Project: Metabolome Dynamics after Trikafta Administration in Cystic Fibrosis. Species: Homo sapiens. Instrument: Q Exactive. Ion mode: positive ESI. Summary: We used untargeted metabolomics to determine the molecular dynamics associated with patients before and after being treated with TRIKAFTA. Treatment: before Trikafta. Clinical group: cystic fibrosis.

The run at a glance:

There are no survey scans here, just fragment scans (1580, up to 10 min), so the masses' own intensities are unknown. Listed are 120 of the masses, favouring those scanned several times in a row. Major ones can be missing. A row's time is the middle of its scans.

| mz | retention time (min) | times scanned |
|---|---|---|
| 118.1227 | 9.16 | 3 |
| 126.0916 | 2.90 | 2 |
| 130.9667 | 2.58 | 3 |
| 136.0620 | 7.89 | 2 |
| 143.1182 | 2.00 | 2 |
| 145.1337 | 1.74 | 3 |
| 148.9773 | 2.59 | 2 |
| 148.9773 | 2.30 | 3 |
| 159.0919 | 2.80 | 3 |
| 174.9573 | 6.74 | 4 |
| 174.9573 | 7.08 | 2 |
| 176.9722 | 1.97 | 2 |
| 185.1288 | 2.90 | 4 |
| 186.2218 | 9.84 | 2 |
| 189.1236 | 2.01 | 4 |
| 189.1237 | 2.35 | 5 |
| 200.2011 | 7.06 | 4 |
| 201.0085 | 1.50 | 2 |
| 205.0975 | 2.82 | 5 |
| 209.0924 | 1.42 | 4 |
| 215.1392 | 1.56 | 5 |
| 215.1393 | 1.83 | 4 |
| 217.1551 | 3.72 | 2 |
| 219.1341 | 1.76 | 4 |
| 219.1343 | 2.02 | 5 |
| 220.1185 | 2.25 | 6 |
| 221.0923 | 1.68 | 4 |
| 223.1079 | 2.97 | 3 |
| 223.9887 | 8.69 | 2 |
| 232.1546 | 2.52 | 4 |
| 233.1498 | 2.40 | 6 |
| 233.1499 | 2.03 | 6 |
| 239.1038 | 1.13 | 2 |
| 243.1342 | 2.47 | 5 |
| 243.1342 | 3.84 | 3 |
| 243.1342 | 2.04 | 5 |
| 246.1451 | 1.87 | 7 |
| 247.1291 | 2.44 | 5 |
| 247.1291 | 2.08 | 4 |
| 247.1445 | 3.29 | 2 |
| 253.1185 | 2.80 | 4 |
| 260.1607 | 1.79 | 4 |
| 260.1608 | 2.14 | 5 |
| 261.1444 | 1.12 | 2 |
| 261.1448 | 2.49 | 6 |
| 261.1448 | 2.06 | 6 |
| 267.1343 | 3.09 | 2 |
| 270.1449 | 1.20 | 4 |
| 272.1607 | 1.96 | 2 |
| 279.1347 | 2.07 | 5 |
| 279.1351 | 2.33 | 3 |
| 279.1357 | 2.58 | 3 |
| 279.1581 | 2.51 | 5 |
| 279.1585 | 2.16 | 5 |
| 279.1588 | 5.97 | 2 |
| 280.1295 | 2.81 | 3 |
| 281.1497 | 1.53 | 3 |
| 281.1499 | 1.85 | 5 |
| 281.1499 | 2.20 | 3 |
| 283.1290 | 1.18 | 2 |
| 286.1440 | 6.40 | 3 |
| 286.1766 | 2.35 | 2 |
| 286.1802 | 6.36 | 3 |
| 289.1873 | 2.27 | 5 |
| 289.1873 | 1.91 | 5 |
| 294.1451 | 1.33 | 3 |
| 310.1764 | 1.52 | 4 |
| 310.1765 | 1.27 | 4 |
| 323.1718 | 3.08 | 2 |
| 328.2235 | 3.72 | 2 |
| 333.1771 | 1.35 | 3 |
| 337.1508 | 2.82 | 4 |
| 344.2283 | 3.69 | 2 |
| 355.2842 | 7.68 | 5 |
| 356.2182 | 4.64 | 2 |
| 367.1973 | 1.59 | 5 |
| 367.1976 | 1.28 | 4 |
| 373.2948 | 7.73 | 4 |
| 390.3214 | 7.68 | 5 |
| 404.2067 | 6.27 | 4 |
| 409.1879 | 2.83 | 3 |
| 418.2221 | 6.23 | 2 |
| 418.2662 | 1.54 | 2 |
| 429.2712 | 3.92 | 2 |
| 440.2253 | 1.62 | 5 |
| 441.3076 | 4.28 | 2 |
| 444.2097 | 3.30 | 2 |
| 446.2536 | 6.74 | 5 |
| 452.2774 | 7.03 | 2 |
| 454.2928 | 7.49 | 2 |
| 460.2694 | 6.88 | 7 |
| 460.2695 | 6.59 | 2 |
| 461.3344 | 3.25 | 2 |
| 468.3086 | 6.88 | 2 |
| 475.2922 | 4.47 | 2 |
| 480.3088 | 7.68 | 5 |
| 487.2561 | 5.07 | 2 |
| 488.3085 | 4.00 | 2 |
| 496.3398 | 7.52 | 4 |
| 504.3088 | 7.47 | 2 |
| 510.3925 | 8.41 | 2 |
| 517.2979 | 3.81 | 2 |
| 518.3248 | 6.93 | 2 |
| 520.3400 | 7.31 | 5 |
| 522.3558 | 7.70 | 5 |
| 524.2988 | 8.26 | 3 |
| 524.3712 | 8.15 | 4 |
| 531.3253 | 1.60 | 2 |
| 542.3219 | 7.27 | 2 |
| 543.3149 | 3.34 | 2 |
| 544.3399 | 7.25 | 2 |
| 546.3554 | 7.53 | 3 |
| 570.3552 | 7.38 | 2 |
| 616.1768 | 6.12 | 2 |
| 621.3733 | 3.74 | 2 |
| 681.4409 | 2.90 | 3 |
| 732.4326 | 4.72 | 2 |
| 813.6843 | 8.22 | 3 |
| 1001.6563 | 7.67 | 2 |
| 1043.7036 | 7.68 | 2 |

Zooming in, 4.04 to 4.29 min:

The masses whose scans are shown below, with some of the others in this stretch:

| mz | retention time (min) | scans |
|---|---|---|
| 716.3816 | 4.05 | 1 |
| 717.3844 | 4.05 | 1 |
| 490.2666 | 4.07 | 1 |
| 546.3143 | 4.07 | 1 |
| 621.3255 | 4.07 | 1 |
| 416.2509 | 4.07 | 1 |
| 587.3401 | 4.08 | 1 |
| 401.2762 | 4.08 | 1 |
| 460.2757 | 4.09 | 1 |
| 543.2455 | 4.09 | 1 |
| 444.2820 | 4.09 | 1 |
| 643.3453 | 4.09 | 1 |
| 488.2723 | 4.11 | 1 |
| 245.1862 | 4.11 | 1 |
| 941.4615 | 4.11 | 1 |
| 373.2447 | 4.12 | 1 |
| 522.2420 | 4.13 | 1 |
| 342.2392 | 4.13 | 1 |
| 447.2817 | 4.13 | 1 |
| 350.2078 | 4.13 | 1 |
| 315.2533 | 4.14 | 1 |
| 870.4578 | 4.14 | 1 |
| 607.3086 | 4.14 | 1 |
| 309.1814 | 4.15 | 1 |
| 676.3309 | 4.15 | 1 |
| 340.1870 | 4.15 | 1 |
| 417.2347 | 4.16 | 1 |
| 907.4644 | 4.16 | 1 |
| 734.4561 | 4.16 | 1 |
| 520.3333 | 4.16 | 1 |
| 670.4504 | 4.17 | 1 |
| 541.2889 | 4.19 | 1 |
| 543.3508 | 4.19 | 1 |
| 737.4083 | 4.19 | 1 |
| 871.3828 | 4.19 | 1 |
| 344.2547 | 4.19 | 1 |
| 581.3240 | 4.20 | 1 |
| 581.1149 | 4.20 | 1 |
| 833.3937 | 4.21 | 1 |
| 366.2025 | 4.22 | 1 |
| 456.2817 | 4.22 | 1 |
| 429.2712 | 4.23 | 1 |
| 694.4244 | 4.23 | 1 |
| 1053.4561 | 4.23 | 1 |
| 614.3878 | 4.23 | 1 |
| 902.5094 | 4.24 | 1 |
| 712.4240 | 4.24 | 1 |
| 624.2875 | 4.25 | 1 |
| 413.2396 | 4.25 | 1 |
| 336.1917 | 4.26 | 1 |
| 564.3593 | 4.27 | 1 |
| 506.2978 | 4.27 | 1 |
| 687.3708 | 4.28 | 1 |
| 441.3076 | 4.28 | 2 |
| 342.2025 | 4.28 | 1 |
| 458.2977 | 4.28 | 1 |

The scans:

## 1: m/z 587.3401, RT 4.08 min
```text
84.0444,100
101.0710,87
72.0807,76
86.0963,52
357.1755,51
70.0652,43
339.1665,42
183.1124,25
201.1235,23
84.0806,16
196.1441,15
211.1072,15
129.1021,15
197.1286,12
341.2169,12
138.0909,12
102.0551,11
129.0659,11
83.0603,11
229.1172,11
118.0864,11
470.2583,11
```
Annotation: C26H47N6O9+; most likely C26H46N6O9 as [M+H]+. No structure assigned.
Peak assignments: 70.0652 C4H8N+; 72.0807 C4H10N+; 83.0603 C4H7N2+; 84.0444 C4H6NO+; 84.0806 C5H10N+; 86.0963 C5H12N+; 101.0710 C4H9N2O+; 102.0551 C4H8NO2+; 118.0864 C5H12NO2+; 129.0659 C5H9N2O2+; 129.1021 C6H13N2O+; 138.0909 C8H12NO+; 183.1124 C9H15N2O2+; 196.1441 C10H18N3O+; 197.1286 C10H17N2O2+; 201.1235 C9H17N2O3+; 211.1072 C10H15N2O3+; 229.1172 C8H15N5O3+•; 339.1665 C15H23N4O5+; 341.2169 C15H33O8+; 357.1755 C15H25N4O6+

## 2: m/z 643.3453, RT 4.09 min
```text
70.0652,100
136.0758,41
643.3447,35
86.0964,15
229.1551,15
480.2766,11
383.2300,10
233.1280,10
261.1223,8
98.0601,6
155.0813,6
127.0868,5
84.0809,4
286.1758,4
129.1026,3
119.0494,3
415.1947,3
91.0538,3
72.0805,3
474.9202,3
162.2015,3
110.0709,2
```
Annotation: C32H47N6O8+; most likely C32H46N6O8 as [M+H]+. No structure assigned. Class: Polypeptides. This scan alone may not settle the call.
Chance of each structure for C32H46N6O8 [M+H]+: 7% CCC(C)C(NC(=O)C1CCCN1C(=O)CNC(=O)C1CCCN1C(=O)C1CCCN1C(=O)C(N)Cc1ccc(O)cc1)C(=O)O (in silico); 6% CC(C)CC(NC(=O)C1CCCN1C(=O)CNC(=O)C1CCCN1C(=O)C1CCCN1C(=O)C(N)Cc1ccc(O)cc1)C(=O)O (in silico); 87% not listed
Peak assignments: 70.0652 C4H8N+; 84.0809 C5H10N+; 86.0964 C5H12N+; 98.0601 C5H8NO+; 127.0868 C6H11N2O+; 136.0758 C8H10NO+; 155.0813 C7H11N2O2+; 229.1551 C11H21N2O3+; 233.1280 C13H17N2O2+; 383.2300 C18H31N4O5+; 643.3447 C32H47N6O8+ precursor

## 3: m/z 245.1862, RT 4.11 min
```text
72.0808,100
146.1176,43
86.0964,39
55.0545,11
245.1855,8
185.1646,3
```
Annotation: C12H25N2O3+; most likely C12H24N2O3 as [M+H]+. No structure assigned.
Peak assignments: 55.0545 C4H7+; 72.0808 C4H10N+; 86.0964 C5H12N+; 146.1176 C7H16NO2+ (C5H9NO lost); 245.1855 C12H25N2O3+ precursor

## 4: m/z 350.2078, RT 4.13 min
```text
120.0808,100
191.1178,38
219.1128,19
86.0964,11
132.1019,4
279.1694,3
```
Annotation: C18H28N3O4+; most likely C18H27N3O4 as [M+H]+. No structure assigned.
Chance of each structure for C18H27N3O4 [M+H]+: 16% Ala-Phe-Leu, CC(C)CC(NC(=O)C(Cc1ccccc1)NC(=O)C(C)N)C(=O)O; 12% Ala-Phe-Ile, CCC(C)C(NC(=O)C(Cc1ccccc1)NC(=O)C(C)N)C(=O)O; 72% not listed
Peak assignments: 86.0964 C5H12N+; 120.0808 C8H10N+; 132.1019 C6H14NO2+; 191.1178 C11H15N2O+; 219.1128 C12H15N2O2+

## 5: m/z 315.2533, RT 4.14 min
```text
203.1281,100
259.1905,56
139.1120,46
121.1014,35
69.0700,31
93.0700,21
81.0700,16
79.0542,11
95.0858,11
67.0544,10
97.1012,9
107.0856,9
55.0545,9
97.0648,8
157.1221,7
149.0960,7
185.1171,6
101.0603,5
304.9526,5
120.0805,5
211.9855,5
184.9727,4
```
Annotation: Putatively Dibutyl sebacate (C18H34O4, [M+H]+): CCCCOC(=O)CCCCCCCCC(=O)OCCCC Isomers are not excluded.
Peak assignments: 55.0545 C4H7+; 67.0544 C5H7+; 69.0700 C5H9+; 79.0542 C6H7+; 81.0700 C6H9+; 93.0700 C7H9+; 95.0858 C7H11+; 97.0648 C6H9O+; 97.1012 C7H13+; 101.0603 C5H9O2+; 107.0856 C8H11+; 121.1014 C9H13+; 139.1120 C9H15O+; 149.0960 C10H13O+; 157.1221 C9H17O2+; 185.1171 C10H17O3+; 203.1281 C10H19O4+; 259.1905 C14H27O4+ (C4H8 lost)

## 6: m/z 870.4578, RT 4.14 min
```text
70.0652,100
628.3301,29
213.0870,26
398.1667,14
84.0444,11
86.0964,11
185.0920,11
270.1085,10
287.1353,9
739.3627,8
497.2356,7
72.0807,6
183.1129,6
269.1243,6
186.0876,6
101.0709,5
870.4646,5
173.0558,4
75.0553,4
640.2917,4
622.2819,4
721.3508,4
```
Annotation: C38H64N9O14+; most likely C38H63N9O14 as [M+H]+. No structure assigned. Class: Polypeptides.
Peak assignments: 70.0652 C4H8N+; 72.0807 C4H10N+; 75.0553 C2H7N2O+; 84.0444 C4H6NO+; 86.0964 C5H12N+; 101.0709 C4H9N2O+; 173.0558 C6H9N2O4+; 183.1129 C9H15N2O2+; 185.0920 C8H13N2O3+; 186.0876 C7H12N3O3+; 213.0870 C9H13N2O4+; 269.1243 C11H17N4O4+; 270.1085 C11H16N3O5+; 870.4646 C38H64N9O14+ precursor

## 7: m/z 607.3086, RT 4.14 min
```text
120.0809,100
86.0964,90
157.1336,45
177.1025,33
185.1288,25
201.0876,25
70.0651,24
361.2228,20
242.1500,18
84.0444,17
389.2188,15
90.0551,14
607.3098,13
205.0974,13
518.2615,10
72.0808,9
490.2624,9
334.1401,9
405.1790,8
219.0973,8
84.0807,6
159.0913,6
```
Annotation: C28H43N6O9+; most likely C28H42N6O9 as [M+H]+. No structure assigned.
Peak assignments: 70.0651 C4H8N+; 72.0808 C4H10N+; 84.0444 C4H6NO+; 84.0807 C5H10N+; 86.0964 C5H12N+; 90.0551 C3H8NO2+; 120.0809 C8H10N+; 157.1336 C8H17N2O+; 159.0913 C10H11N2+; 177.1025 C10H13N2O+; 185.1288 C9H17N2O2+; 205.0974 C11H13N2O2+; 219.0973 C8H15N2O5+; 242.1500 C11H20N3O3+; 334.1401 C16H20N3O5+; 389.2188 C20H29N4O4+; 518.2615 C25H36N5O7+ (C3H7NO2 lost); 607.3098 C28H43N6O9+ precursor

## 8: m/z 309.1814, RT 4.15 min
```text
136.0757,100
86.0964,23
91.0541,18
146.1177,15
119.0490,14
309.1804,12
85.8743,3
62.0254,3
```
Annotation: C16H25N2O4+; most likely C16H24N2O4 as [M+H]+. No structure assigned.
Chance of each structure for C16H24N2O4 [M+H]+: 21% COC(=O)C(CC(C)C)NC(=O)C(N)Cc1ccc(O)cc1 (in silico); 79% not listed
Peak assignments: 86.0964 C5H12N+; 91.0541 C7H7+; 119.0490 C8H7O+; 136.0757 C8H10NO+; 146.1177 C7H16NO2+; 309.1804 C16H25N2O4+ precursor

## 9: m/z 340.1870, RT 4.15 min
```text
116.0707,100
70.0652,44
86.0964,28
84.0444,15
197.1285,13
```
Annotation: [M+H]+ of C16H25N3O5; a weak lead is CCC(C)C(NC(=O)C1CCC(=O)N1)C(=O)N1CCCC1C(=O)O or something close to it.
Peak assignments: 70.0652 C4H8N+; 84.0444 C4H6NO+; 86.0964 C5H12N+; 116.0707 C5H10NO2+; 197.1285 C10H17N2O2+

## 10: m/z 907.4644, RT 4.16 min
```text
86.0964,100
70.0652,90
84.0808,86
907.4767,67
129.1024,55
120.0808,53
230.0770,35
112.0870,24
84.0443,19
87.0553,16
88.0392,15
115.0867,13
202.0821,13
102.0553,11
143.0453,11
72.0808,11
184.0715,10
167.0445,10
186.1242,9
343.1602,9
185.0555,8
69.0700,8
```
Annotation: Tentative composition C42H64N10NaO11+. Another ion of the same compound would help confirm this.
Peak assignments: 69.0700 C5H9+; 70.0652 C4H8N+; 72.0808 C4H10N+; 84.0443 C4H6NO+; 84.0808 C5H10N+; 86.0964 C5H12N+; 87.0553 C3H7N2O+; 88.0392 C3H6NO2+; 102.0553 C4H8NO2+; 112.0870 C5H10N3+; 115.0867 C5H11N2O+; 120.0808 C8H10N+; 129.1024 C6H13N2O+; 143.0453 C5H7N2O3+; 167.0445 C7H7N2O3+; 184.0715 C7H10N3O3+; 186.1242 C8H16N3O2+

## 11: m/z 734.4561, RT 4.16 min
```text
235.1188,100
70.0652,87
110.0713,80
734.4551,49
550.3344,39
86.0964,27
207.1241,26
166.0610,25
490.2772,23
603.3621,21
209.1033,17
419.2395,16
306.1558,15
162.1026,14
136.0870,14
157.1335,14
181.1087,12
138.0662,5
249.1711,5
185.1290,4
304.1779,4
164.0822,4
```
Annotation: C35H60N9O8+; most likely C35H59N9O8 as [M+H]+. No structure assigned. Class: Polypeptides.
Peak assignments: 70.0652 C4H8N+; 86.0964 C5H12N+; 110.0713 C5H8N3+; 136.0870 C7H10N3+; 138.0662 C6H8N3O+; 157.1335 C8H17N2O+; 162.1026 C9H12N3+; 166.0610 C7H8N3O2+; 181.1087 C8H13N4O+; 185.1290 C9H17N2O2+; 207.1241 C10H15N4O+; 209.1033 C9H13N4O2+; 235.1188 C11H15N4O2+; 249.1711 C13H21N4O+; 490.2772 C23H36N7O5+; 550.3344 C26H44N7O6+; 734.4551 C35H60N9O8+ precursor

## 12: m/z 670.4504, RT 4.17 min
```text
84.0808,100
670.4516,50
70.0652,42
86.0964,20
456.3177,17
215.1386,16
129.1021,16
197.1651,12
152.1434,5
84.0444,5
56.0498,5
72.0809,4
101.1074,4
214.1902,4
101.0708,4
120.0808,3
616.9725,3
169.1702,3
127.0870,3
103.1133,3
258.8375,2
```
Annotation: C32H60N7O8+; most likely C32H59N7O8 as [M+H]+. No structure assigned.
Peak assignments: 56.0498 C3H6N+; 70.0652 C4H8N+; 72.0809 C4H10N+; 84.0444 C4H6NO+; 84.0808 C5H10N+; 86.0964 C5H12N+; 101.0708 C4H9N2O+; 101.1074 C5H13N2+; 129.1021 C6H13N2O+; 152.1434 C10H18N+; 197.1651 C11H21N2O+; 215.1386 C10H19N2O3+; 456.3177 C22H42N5O5+; 670.4516 C32H60N7O8+ precursor

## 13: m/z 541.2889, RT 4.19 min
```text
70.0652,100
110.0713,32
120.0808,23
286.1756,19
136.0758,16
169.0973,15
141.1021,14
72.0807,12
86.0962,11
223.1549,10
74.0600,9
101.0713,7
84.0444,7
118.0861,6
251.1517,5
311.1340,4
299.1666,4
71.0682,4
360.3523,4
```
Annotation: Fragments with one fitting formula: 169.0973 C8H13N2O2+, 141.1021 C7H13N2O+, 136.0758 C8H10NO+, 120.0808 C8H10N+, 118.0861 C5H12NO2+, 110.0713 C5H8N3+, 101.0713 C4H9N2O+, 86.0962 C5H12N+, 84.0444 C4H6NO+, 74.0600 C3H8NO+, 72.0807 C4H10N+, 70.0652 C4H8N+. No formula scored well. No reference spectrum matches.

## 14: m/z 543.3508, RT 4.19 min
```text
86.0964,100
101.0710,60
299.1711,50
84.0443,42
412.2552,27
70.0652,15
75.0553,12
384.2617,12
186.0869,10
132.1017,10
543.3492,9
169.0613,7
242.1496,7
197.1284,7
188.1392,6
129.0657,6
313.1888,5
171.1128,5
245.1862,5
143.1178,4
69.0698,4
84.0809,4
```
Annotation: C25H47N6O7+; most likely C25H46N6O7 as [M+H]+. No structure assigned. Class: Carboxylic acids and derivatives.
Peak assignments: 69.0698 C5H9+; 70.0652 C4H8N+; 75.0553 C2H7N2O+; 84.0443 C4H6NO+; 86.0964 C5H12N+; 101.0710 C4H9N2O+; 129.0657 C5H9N2O2+; 132.1017 C6H14NO2+; 143.1178 C7H15N2O+; 169.0613 C7H9N2O3+; 171.1128 C8H15N2O2+; 186.0869 C7H12N3O3+; 188.1392 C8H18N3O2+; 197.1284 C10H17N2O2+; 242.1496 C11H20N3O3+; 245.1862 C12H25N2O3+; 299.1711 C13H23N4O4+; 412.2552 C19H34N5O5+; 543.3492 C25H47N6O7+ precursor

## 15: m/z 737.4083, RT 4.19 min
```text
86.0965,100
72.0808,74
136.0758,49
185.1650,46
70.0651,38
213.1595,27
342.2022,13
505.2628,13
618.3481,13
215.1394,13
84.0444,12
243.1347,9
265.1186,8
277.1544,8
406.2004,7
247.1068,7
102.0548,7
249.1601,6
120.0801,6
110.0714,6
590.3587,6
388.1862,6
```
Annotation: C35H57N6O11+; most likely C35H56N6O11 as [M+H]+. No structure assigned.
Peak assignments: 70.0651 C4H8N+; 72.0808 C4H10N+; 84.0444 C4H6NO+; 86.0965 C5H12N+; 102.0548 C4H8NO2+; 110.0714 C5H8N3+; 120.0801 C8H10N+; 136.0758 C8H10NO+; 185.1650 C10H21N2O+; 213.1595 C11H21N2O2+; 215.1394 C10H19N2O3+; 247.1068 C13H15N2O3+; 249.1601 C14H21N2O2+; 277.1544 C15H21N2O3+; 342.2022 C16H28N3O5+; 388.1862 C20H26N3O5+; 618.3481 C31H48N5O8+

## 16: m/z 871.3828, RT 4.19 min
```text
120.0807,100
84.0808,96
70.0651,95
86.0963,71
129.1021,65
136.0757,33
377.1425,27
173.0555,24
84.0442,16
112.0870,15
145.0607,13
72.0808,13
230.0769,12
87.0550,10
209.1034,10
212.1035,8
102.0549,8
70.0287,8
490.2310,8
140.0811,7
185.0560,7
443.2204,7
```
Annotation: Fragments with one fitting formula: 173.0555 C6H9N2O4+, 145.0607 C5H9N2O3+, 136.0757 C8H10NO+, 129.1021 C6H13N2O+, 120.0807 C8H10N+, 112.0870 C5H10N3+, 102.0549 C4H8NO2+, 87.0550 C3H7N2O+, 86.0963 C5H12N+, 84.0808 C5H10N+, 84.0442 C4H6NO+, 72.0808 C4H10N+, 70.0651 C4H8N+, 70.0287 C3H4NO+. No formula scored well. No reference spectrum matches.

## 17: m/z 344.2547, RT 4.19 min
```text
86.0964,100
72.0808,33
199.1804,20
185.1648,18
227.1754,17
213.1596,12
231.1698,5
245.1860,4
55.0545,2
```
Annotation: [M+H]+ of C17H33N3O4; a weak lead is Val-Leu-Ile, CCC(C)C(NC(=O)C(CC(C)C)NC(=O)C(N)C(C)C)C(=O)O or something close to it. Class: Polypeptides.
Peak assignments: 72.0808 C4H10N+; 86.0964 C5H12N+; 185.1648 C10H21N2O+; 199.1804 C11H23N2O+; 213.1596 C11H21N2O2+; 227.1754 C12H23N2O2+; 231.1698 C11H23N2O3+; 245.1860 C12H25N2O3+ (C5H9NO lost)

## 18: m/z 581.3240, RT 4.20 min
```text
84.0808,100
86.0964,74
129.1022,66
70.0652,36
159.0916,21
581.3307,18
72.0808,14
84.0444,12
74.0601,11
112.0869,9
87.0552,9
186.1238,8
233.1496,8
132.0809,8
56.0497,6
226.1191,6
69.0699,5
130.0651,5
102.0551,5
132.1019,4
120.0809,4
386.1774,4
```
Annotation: Fragments with one fitting formula: 159.0916 C10H11N2+, 132.0809 C9H10N+, 130.0651 C9H8N+, 129.1022 C6H13N2O+, 112.0869 C5H10N3+, 87.0552 C3H7N2O+, 86.0964 C5H12N+, 84.0808 C5H10N+, 84.0444 C4H6NO+, 74.0601 C3H8NO+, 72.0808 C4H10N+, 70.0652 C4H8N+, 69.0699 C5H9+, 56.0497 C3H6N+. No formula scored well. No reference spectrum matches.

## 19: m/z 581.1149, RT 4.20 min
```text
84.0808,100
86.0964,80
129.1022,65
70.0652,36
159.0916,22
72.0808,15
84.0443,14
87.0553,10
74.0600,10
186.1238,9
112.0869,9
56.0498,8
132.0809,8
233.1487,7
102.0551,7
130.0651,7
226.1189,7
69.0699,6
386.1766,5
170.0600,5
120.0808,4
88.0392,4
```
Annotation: Fragments with one fitting formula: 159.0916 C10H11N2+, 132.0809 C9H10N+, 130.0651 C9H8N+, 129.1022 C6H13N2O+, 112.0869 C5H10N3+, 102.0551 C4H8NO2+, 87.0553 C3H7N2O+, 86.0964 C5H12N+, 84.0808 C5H10N+, 84.0443 C4H6NO+, 74.0600 C3H8NO+, 72.0808 C4H10N+, 70.0652 C4H8N+, 69.0699 C5H9+, 56.0498 C3H6N+. No formula scored well. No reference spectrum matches.

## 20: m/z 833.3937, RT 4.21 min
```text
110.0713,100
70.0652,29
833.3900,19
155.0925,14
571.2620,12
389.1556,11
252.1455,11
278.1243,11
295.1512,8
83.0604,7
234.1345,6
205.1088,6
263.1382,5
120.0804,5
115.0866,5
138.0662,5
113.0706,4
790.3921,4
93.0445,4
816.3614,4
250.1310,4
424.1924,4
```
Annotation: C40H53N10O10+; most likely C40H52N10O10 as [M+H]+. No structure assigned.
Chance of each structure for C40H52N10O10 [M+H]+: 20% NC(=O)NCCCC(NC(=O)C(N)Cc1cnc[nH]1)C(=O)NC(CCC(=O)O)C(=O)NC(Cc1ccccc1)C(=O)N1CCCC1C(=O)NC(Cc1ccccc1)C(=O)O (in silico); 80% not listed
Peak assignments: 70.0652 C4H8N+; 83.0604 C4H7N2+; 93.0445 C5H5N2+; 110.0713 C5H8N3+; 113.0706 C5H9N2O+; 115.0866 C5H11N2O+; 120.0804 C8H10N+; 138.0662 C6H8N3O+; 155.0925 C6H11N4O+; 205.1088 C10H13N4O+; 252.1455 C11H18N5O2+; 263.1382 C14H19N2O3+; 571.2620 C26H35N8O7+; 833.3900 C40H53N10O10+ precursor

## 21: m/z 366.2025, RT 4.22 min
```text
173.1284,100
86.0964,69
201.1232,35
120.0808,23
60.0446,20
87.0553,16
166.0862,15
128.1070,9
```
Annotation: [M+H]+ of C18H27N3O5; a weak lead is Ser-Leu-Phe, CC(C)CC(NC(=O)C(N)CO)C(=O)NC(Cc1ccccc1)C(=O)O or something close to it. Class: Polypeptides.
Chance of each structure for C18H27N3O5 [M+H]+: 26% Ser-Leu-Phe, CC(C)CC(NC(=O)C(N)CO)C(=O)NC(Cc1ccccc1)C(=O)O; 7% Ser-Ile-Phe, CCC(C)C(NC(=O)C(N)CO)C(=O)NC(Cc1ccccc1)C(=O)O; 67% not listed
Peak assignments: 60.0446 C2H6NO+; 86.0964 C5H12N+; 87.0553 C3H7N2O+; 120.0808 C8H10N+; 128.1070 C7H14NO+; 166.0862 C9H12NO2+; 173.1284 C8H17N2O2+; 201.1232 C9H17N2O3+

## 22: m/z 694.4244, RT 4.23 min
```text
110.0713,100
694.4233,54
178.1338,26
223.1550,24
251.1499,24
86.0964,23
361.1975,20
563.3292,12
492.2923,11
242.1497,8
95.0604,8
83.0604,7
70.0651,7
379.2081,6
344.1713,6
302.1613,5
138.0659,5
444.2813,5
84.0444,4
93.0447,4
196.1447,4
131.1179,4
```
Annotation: C32H56N9O8+; most likely C32H55N9O8 as [M+H]+. No structure assigned.
Peak assignments: 70.0651 C4H8N+; 83.0604 C4H7N2+; 84.0444 C4H6NO+; 86.0964 C5H12N+; 93.0447 C5H5N2+; 95.0604 C5H7N2+; 110.0713 C5H8N3+; 138.0659 C6H8N3O+; 178.1338 C10H16N3+; 196.1447 C10H18N3O+; 242.1497 C11H20N3O3+; 302.1613 C15H20N5O2+; 492.2923 C23H38N7O5+; 563.3292 C26H43N8O6+; 694.4233 C32H56N9O8+ precursor

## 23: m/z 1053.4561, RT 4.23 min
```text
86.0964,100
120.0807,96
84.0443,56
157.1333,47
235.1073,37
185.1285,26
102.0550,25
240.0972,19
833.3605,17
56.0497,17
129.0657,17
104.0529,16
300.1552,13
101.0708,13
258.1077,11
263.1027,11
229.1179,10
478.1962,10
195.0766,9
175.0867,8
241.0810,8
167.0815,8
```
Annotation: Tentative composition C45H69N10O17S+.
Peak assignments: 56.0497 C3H6N+; 84.0443 C4H6NO+; 86.0964 C5H12N+; 101.0708 C4H9N2O+; 102.0550 C4H8NO2+; 104.0529 C4H10NS+; 120.0807 C8H10N+; 129.0657 C5H9N2O2+; 157.1333 C8H17N2O+; 175.0867 C10H11N2O+; 185.1285 C9H17N2O2+; 229.1179 C10H17N2O4+; 235.1073 C12H15N2O3+; 240.0972 C10H14N3O4+; 241.0810 C10H13N2O5+; 258.1077 C10H16N3O5+

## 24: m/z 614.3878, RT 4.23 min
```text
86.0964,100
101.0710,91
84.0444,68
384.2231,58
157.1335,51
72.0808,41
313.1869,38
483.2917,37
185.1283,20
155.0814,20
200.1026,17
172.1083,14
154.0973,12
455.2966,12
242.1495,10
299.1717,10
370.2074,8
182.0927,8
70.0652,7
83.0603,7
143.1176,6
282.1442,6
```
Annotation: [M+H]+ of C28H51N7O8; a weak lead is CCC(C)C(NC(=O)C(NC(=O)C(C)NC(=O)C(C)N)C(C)C)C(=O)NC(CCC(N)=O)C(=O)NC(CC(C)C)C(=O)O or something close to it. Class: Carboxylic acids and derivatives.
Peak assignments: 70.0652 C4H8N+; 72.0808 C4H10N+; 83.0603 C4H7N2+; 84.0444 C4H6NO+; 86.0964 C5H12N+; 101.0710 C4H9N2O+; 143.1176 C7H15N2O+; 154.0973 C7H12N3O+; 155.0814 C7H11N2O2+; 157.1335 C8H17N2O+; 172.1083 C7H14N3O2+; 182.0927 C8H12N3O2+; 185.1283 C9H17N2O2+; 200.1026 C8H14N3O3+; 242.1495 C11H20N3O3+; 282.1442 C13H20N3O4+; 299.1717 C13H23N4O4+; 370.2074 C16H28N5O5+; 384.2231 C17H30N5O5+; 455.2966 C21H39N6O5+; 483.2917 C22H39N6O6+

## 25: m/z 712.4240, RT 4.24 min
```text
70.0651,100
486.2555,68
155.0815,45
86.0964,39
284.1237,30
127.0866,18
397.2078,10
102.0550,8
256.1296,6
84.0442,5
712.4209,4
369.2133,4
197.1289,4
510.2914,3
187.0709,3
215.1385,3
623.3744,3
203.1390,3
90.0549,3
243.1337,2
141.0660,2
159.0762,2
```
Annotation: C33H58N7O10+; most likely C33H57N7O10 as [M+H]+. No structure assigned.
Peak assignments: 70.0651 C4H8N+; 84.0442 C4H6NO+; 86.0964 C5H12N+; 102.0550 C4H8NO2+; 127.0866 C6H11N2O+; 155.0815 C7H11N2O2+; 284.1237 C12H18N3O5+; 486.2555 C21H36N5O8+; 712.4209 C33H58N7O10+ precursor

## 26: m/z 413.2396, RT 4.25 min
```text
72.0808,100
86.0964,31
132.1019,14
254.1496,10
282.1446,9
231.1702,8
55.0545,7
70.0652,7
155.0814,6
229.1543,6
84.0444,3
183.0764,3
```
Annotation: C19H33N4O6+; most likely C19H32N4O6 as [M+H]+. No structure assigned.
Peak assignments: 55.0545 C4H7+; 70.0652 C4H8N+; 72.0808 C4H10N+; 86.0964 C5H12N+; 132.1019 C6H14NO2+; 155.0814 C7H11N2O2+; 229.1543 C11H21N2O3+; 231.1702 C11H23N2O3+; 254.1496 C12H20N3O3+; 282.1446 C13H20N3O4+

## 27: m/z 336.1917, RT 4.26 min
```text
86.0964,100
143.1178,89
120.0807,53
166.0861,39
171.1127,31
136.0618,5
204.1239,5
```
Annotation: C17H26N3O4+; most likely C17H25N3O4 as [M+H]+. No structure assigned.
Chance of each structure for C17H25N3O4 [M+H]+: 22% Gly-Ile-Phe, CCC(C)C(NC(=O)CN)C(=O)NC(Cc1ccccc1)C(=O)O; 19% Gly-Leu-Phe, CC(C)CC(NC(=O)CN)C(=O)NC(Cc1ccccc1)C(=O)O; 59% not listed
Peak assignments: 86.0964 C5H12N+; 120.0807 C8H10N+; 143.1178 C7H15N2O+; 166.0861 C9H12NO2+; 171.1127 C8H15N2O2+; 204.1239 C9H18NO4+

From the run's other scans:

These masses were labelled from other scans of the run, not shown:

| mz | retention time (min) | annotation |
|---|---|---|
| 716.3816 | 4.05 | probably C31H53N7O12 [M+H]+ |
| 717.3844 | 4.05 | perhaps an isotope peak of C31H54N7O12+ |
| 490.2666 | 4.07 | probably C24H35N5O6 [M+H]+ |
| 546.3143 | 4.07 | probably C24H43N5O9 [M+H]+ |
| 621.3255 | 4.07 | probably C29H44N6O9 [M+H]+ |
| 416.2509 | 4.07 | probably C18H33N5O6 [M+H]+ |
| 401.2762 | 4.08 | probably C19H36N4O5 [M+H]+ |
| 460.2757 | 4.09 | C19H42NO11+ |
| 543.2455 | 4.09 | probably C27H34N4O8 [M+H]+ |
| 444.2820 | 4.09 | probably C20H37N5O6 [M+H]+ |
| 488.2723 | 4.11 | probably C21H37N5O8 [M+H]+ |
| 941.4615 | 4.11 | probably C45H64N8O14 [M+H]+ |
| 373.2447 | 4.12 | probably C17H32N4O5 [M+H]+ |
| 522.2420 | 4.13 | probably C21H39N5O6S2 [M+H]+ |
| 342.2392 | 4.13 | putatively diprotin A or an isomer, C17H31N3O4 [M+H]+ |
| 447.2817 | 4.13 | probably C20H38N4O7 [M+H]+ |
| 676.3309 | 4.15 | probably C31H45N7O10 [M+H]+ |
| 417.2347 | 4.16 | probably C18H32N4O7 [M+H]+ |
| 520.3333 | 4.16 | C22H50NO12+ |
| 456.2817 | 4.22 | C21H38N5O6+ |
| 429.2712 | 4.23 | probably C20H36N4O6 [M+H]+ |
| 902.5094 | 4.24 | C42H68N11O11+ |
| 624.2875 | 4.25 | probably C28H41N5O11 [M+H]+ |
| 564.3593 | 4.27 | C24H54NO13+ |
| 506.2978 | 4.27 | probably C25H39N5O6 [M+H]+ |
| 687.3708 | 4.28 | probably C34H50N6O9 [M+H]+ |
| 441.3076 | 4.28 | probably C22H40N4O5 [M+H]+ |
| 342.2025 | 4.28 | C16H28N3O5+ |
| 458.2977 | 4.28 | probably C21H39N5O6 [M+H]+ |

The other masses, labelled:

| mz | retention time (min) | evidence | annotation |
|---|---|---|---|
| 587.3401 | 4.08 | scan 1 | probably C26H46N6O9 [M+H]+ |
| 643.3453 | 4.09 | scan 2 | probably C32H46N6O8 [M+H]+ |
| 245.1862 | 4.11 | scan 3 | probably C12H24N2O3 [M+H]+ |
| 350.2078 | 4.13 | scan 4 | probably C18H27N3O4 [M+H]+ |
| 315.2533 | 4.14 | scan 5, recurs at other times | putatively Dibutyl sebacate, C18H34O4 [M+H]+, usually a lab contaminant (perhaps background, or a peak's tail) |
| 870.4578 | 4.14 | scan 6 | probably C38H63N9O14 [M+H]+ |
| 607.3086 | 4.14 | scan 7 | probably C28H42N6O9 [M+H]+ |
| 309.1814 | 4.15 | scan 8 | probably C16H24N2O4 [M+H]+ |
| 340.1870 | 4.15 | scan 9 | tentatively CCC(C)C(NC(=O)C1CCC(=O)N1)C(=O)N1CCCC1C(=O)O or an isomer, C16H25N3O5 [M+H]+ |
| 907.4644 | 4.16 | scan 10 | tentatively C42H64N10NaO11+ |
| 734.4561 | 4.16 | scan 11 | probably C35H59N9O8 [M+H]+ |
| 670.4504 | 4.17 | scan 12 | probably C32H59N7O8 [M+H]+ |
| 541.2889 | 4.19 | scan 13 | no label |
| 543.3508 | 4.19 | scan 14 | probably C25H46N6O7 [M+H]+ |
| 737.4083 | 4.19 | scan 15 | probably C35H56N6O11 [M+H]+ |
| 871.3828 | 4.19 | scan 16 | no label |
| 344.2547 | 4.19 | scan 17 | tentatively Val-Leu-Ile or an isomer, C17H33N3O4 [M+H]+ |
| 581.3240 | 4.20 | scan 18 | no label |
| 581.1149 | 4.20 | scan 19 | no label |
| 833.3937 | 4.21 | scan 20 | probably C40H52N10O10 [M+H]+ |
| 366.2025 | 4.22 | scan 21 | tentatively Ser-Leu-Phe or an isomer, C18H27N3O5 [M+H]+ |
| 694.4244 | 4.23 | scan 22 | probably C32H55N9O8 [M+H]+ |
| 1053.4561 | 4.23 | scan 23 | tentatively C45H69N10O17S+ |
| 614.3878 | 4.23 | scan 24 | tentatively CCC(C)C(NC(=O)C(NC(=O)C(C)NC(=O)C(C)N)C(C)C)C(=O)NC(CCC(N)=O)C(=O)NC(CC(C)C)C(=O)O or an isomer, C28H51N7O8 [M+H]+ |
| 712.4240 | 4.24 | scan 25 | probably C33H57N7O10 [M+H]+ |
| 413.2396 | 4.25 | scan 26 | probably C19H32N4O6 [M+H]+ |
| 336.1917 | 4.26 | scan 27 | probably C17H25N3O4 [M+H]+ |